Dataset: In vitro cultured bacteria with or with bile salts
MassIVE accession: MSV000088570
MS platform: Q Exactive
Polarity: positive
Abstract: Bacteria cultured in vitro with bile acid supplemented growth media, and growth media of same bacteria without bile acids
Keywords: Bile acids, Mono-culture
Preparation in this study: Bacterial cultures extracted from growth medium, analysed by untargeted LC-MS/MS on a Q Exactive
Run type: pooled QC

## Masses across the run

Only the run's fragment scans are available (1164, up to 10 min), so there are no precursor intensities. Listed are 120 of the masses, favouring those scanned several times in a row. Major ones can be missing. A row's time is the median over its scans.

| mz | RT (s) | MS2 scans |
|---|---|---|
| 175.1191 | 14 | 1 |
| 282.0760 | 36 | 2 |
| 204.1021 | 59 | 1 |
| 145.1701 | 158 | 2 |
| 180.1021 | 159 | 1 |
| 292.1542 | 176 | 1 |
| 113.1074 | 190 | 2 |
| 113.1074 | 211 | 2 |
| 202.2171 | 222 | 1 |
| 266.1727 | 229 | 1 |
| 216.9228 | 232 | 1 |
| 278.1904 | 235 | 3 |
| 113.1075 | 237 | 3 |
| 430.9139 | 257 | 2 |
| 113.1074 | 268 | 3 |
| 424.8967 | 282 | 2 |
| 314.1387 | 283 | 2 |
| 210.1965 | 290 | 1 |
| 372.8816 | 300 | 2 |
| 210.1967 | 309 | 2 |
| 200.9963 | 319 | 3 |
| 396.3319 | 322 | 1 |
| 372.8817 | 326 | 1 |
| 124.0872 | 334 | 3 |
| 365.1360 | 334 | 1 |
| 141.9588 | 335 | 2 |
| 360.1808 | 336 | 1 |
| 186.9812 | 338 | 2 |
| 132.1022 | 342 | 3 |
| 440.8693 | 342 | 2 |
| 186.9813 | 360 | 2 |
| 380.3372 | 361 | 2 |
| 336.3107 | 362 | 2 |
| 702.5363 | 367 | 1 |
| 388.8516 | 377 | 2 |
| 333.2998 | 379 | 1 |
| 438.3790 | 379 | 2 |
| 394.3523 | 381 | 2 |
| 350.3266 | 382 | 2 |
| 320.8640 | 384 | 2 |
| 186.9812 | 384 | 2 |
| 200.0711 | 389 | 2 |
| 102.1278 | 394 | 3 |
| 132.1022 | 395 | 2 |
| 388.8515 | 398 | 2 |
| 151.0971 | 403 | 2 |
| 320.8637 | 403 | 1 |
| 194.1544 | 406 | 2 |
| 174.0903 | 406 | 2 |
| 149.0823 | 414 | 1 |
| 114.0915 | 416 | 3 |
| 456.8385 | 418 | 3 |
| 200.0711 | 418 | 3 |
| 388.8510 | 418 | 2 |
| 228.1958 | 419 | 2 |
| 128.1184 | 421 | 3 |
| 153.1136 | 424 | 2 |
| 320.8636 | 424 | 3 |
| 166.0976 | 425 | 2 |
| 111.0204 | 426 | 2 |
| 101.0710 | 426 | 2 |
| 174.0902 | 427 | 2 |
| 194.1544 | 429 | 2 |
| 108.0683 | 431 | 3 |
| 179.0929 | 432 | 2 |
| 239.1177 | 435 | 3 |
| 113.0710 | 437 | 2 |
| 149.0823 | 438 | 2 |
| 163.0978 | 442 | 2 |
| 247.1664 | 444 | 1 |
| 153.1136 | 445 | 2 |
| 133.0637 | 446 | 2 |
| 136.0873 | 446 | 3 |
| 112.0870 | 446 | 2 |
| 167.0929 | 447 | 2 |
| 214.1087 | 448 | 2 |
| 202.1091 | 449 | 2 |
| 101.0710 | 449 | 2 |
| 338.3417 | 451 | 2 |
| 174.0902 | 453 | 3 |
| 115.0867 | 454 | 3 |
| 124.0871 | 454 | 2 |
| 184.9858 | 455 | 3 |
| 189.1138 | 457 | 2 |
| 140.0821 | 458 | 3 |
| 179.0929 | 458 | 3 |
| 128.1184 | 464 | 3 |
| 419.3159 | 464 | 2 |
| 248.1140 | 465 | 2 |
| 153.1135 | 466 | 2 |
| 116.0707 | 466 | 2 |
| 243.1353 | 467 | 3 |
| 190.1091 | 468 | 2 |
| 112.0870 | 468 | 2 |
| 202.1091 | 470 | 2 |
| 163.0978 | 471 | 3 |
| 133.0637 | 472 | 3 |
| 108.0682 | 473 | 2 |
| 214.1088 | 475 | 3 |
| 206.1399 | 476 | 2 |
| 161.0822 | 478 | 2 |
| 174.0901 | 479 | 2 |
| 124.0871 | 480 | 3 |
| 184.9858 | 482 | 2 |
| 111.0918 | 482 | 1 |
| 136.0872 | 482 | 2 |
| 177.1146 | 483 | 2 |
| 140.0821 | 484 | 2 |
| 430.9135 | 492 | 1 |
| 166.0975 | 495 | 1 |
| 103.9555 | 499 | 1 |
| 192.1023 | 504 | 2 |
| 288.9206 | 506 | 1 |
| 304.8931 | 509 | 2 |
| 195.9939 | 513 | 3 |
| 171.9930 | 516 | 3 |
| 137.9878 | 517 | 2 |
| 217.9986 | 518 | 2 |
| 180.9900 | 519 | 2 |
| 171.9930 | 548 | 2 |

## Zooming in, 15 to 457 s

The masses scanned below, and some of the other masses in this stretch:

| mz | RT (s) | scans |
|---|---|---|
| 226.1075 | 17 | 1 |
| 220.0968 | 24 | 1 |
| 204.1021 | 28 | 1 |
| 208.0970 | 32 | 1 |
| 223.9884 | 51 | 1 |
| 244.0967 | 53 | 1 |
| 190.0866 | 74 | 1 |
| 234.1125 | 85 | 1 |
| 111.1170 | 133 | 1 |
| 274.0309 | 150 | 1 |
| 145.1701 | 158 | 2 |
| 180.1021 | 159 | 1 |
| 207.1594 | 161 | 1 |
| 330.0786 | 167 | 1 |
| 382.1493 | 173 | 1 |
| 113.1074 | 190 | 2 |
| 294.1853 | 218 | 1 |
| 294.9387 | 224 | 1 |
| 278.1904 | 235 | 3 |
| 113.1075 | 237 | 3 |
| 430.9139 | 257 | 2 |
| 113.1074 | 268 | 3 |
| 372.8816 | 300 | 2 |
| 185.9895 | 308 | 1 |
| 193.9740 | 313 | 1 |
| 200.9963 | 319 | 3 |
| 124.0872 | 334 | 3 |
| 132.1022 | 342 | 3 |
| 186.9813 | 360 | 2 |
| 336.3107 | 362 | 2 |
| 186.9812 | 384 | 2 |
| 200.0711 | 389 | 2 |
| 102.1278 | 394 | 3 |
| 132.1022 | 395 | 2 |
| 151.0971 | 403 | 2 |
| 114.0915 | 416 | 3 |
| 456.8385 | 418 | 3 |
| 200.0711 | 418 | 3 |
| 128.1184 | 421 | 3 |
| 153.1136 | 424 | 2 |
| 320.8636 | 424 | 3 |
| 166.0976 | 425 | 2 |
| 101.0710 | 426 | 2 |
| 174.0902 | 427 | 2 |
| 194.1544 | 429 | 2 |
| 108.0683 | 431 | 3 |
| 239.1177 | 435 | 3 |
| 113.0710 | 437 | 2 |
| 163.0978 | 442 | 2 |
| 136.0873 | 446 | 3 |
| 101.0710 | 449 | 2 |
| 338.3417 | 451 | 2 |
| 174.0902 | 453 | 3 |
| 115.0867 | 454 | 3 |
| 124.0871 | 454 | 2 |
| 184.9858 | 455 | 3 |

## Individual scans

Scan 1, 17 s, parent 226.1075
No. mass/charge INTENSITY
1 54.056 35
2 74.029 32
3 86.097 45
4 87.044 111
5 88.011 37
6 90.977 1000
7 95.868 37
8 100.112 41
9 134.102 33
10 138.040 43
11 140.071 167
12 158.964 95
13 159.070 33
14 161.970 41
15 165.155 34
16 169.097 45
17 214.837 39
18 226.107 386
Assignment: By mass alone: 140.071 C7H10NO2+, 87.044 C4H7O2+. No formula scored well. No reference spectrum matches.

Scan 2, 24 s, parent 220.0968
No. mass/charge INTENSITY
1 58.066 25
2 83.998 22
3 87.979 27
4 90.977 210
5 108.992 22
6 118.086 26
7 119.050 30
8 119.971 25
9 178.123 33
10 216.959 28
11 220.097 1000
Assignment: The ion is C12H14NO3+. This ion alone may not settle the call.

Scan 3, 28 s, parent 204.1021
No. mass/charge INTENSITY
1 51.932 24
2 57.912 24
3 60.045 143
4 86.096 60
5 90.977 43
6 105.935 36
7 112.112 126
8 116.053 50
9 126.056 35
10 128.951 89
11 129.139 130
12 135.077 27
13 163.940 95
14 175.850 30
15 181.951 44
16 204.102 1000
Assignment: Precursor loses C6H6 to 126.056. Best ion formula, uncertain: C12H14NO2+. May be an in-source fragment.

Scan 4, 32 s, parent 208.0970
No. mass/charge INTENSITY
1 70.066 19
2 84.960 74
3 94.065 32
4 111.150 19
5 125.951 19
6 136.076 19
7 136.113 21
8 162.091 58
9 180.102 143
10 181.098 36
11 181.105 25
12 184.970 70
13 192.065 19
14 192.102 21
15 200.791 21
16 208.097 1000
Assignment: Precursor loses CO to 180.102, CH2O2 to 162.091. Assigned product ions: 180.102 C10H14NO2+, 162.091 C10H12NO+, 94.065 C6H8N+. Likely formula C11H13NO3 ([M+H]+, ion C11H14NO3+).

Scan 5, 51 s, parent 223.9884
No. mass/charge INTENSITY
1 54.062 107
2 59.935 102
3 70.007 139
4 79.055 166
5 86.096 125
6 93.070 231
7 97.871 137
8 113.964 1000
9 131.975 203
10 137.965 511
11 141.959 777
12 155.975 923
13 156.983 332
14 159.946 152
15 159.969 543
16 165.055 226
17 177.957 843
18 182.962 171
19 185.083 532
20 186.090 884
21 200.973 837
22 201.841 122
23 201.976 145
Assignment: Reads as inorganic or metal-containing ion.

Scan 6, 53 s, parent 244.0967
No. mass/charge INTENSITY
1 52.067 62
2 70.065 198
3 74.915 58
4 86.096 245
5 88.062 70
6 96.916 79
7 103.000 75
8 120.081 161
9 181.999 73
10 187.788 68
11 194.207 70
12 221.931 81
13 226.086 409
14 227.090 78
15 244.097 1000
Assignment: Precursor loses H2O to 226.086. Assigned ions: 226.086 C14H12NO2+, 120.081 C8H10N+, 70.065 C4H8N+. Likely formula C14H13NO3 ([M+H]+, ion C14H14NO3+).

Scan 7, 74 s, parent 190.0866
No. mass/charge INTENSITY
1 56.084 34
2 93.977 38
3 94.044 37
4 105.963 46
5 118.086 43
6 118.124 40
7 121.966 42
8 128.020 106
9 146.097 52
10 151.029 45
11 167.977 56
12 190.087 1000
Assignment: Precursor loses CO2 to 146.097. Best ion formula, uncertain: C11H12NO2+. This scan alone may not settle the call.

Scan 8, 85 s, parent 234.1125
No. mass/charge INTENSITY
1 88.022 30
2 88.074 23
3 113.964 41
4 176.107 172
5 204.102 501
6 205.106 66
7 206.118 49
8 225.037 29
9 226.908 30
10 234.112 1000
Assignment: Precursor loses CH2O to 204.102. Fragment formulas: 206.118 C12H16NO2+, 204.102 C12H14NO2+, 176.107 C11H14NO+. Likely formula C13H15NO3 ([M+H]+, ion C13H16NO3+).

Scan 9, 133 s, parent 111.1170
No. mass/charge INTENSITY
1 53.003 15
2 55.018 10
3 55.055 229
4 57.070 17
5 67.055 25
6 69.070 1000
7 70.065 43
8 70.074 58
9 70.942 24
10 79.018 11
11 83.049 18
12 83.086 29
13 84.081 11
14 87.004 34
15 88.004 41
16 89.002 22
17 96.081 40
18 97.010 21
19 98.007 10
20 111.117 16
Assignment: Precursor loses C3H6 to 69.070, C4H8 to 55.055. Likely formula C8H16O ([M+H-H2O]+, ion C8H15+). This scan alone may not settle the call.
Candidates for C8H16O [M+H-H2O]+, with the chance of each:
  1-Octen-3-ol, C=CC(O)CCCCC (0.22)
  other (0.78)

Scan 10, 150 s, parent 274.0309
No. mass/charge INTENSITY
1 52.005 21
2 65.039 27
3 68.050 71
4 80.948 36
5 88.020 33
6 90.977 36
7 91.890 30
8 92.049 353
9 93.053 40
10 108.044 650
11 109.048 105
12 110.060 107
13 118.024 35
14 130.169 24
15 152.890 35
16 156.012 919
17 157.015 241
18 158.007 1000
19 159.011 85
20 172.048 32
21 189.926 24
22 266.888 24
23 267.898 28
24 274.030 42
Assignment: By mass alone: 108.044 C6H6NO+, 92.049 C6H6N+, 68.050 C4H6N+. No formula scored well. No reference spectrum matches.

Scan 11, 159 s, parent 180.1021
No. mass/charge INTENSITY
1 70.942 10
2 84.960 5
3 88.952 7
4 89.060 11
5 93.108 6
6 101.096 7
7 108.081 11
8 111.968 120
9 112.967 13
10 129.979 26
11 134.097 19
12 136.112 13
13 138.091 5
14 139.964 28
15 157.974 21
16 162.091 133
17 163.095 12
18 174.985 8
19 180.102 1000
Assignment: Precursor loses H2O to 162.091, CH2O2 to 134.097. Assigned product ions: 162.091 C10H12NO+, 136.112 C9H14N+, 134.097 C9H12N+. Likely formula C10H13NO2 ([M+H]+, ion C10H14NO2+).

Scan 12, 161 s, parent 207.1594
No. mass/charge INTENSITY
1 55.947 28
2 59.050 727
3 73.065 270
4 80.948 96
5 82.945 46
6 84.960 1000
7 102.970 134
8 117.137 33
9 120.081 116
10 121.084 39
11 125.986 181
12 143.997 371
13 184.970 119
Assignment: By mass alone: 120.081 C8H10N+, 73.065 C4H9O+, 59.050 C3H7O+. No formula scored well. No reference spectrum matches.

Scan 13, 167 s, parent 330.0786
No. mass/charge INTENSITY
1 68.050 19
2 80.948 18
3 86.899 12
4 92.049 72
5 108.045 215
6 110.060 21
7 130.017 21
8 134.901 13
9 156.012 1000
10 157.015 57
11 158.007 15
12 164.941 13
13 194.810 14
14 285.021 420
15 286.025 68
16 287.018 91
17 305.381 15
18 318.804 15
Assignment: Precursor loses C2H7N to 285.021. By mass alone: 108.045 C6H6NO+, 92.049 C6H6N+. No formula scored well. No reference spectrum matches.

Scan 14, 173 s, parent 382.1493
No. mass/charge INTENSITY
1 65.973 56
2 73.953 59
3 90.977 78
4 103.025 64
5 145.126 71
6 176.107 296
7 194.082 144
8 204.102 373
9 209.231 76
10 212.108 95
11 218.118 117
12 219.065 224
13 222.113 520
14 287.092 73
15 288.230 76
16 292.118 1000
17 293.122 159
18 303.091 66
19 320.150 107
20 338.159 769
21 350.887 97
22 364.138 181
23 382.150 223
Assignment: Precursor loses H2O to 364.138, CO2 to 338.159. Fragments: 338.159 C17H24NO6+, 292.118 C15H18NO5+, 222.113 C12H16NO3+, 219.065 C12H11O4+, 204.102 C12H14NO2+, 176.107 C11H14NO+. Likely formula C18H23NO8 ([M+H]+, ion C18H24NO8+).

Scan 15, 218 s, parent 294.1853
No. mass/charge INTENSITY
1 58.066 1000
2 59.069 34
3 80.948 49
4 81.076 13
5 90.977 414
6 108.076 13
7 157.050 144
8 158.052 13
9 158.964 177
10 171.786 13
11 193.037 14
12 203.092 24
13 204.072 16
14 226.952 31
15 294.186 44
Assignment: By mass alone: 58.066 C3H8N+. No formula scored well. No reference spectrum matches.

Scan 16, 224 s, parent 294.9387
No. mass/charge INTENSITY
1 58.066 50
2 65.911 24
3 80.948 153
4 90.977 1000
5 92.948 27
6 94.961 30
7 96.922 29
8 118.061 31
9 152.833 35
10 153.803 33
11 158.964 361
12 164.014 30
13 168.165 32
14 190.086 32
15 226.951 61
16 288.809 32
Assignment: Reads as salt cluster ion.

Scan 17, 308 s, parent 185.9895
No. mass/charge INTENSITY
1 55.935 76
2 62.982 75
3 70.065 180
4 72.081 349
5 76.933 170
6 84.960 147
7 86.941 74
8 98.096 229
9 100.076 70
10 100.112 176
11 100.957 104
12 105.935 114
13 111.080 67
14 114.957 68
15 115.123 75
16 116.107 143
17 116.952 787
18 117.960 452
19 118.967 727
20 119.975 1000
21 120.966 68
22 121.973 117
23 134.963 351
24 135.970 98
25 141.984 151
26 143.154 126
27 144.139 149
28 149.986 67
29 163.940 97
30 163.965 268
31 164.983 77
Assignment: Reads as inorganic or metal-containing ion.

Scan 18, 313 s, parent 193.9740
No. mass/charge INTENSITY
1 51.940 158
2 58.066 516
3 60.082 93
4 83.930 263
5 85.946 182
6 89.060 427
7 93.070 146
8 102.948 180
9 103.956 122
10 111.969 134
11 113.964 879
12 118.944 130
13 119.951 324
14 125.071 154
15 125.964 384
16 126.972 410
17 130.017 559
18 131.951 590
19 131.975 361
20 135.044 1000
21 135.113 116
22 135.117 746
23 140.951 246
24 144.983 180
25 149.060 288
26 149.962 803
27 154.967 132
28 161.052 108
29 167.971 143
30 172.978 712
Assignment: Reads as inorganic or metal-containing ion. This scan alone may not settle the call.

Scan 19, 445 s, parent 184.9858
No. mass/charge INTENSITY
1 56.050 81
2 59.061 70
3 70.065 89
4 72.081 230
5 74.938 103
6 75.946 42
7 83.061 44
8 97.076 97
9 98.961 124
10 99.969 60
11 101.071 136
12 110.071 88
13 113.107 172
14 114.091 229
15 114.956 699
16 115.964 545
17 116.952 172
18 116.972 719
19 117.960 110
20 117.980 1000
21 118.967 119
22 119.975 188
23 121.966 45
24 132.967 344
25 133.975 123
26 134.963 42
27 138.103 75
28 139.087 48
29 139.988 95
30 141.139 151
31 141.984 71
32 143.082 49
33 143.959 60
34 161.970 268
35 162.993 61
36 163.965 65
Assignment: Reads as inorganic or metal-containing ion. This scan alone may not settle the call.

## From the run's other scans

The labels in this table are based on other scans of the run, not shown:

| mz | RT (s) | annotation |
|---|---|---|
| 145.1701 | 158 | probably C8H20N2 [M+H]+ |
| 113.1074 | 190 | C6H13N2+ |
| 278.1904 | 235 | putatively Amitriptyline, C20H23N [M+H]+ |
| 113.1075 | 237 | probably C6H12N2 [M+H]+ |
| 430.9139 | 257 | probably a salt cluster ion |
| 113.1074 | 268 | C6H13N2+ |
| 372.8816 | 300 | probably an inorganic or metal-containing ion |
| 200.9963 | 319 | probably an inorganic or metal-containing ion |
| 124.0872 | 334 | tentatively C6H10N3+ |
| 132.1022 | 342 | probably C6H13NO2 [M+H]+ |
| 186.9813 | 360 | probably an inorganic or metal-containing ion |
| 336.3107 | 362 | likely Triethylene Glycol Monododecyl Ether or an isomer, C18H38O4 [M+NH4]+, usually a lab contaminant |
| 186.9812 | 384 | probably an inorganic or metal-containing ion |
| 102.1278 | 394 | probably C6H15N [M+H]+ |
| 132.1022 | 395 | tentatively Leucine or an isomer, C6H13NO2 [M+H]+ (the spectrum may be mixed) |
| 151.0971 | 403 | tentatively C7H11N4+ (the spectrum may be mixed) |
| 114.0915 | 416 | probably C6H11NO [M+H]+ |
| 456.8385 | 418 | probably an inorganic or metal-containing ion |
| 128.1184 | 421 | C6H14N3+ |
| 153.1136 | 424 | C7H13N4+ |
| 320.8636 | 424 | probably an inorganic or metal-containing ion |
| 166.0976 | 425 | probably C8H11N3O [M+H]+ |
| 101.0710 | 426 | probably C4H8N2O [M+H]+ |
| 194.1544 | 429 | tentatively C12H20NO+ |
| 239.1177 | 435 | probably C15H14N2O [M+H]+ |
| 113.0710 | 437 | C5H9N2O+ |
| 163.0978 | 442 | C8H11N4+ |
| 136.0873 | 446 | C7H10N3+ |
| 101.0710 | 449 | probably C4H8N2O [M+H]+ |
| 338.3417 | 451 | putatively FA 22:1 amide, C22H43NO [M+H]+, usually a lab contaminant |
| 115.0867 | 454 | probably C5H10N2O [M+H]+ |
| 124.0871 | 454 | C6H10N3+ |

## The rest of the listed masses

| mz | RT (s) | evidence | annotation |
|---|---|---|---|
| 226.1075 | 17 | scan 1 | not assigned |
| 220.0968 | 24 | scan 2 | probably C12H14NO3+ |
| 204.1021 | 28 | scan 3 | tentatively C12H14NO2+ |
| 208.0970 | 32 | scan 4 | probably C11H13NO3 [M+H]+ |
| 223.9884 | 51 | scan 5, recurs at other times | probably an inorganic or metal-containing ion (perhaps background, or a peak's tail) |
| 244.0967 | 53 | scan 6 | probably C14H13NO3 [M+H]+ |
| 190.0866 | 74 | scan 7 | tentatively C11H12NO2+ |
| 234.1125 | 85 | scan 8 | probably C13H15NO3 [M+H]+ |
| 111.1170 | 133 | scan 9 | probably C8H16O [M+H-H2O]+ |
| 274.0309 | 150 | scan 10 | not assigned |
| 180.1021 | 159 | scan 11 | probably C10H13NO2 [M+H]+ |
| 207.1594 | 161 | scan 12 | not assigned |
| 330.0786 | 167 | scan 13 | not assigned |
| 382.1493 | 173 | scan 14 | probably C18H23NO8 [M+H]+ |
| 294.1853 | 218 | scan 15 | not assigned |
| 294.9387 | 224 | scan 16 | probably a salt cluster ion |
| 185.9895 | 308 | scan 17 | probably an inorganic or metal-containing ion |
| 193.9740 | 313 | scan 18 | probably an inorganic or metal-containing ion |
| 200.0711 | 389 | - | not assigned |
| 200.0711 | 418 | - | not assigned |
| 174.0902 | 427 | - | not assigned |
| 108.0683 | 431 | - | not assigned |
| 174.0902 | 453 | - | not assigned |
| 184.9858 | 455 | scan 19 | probably an inorganic or metal-containing ion |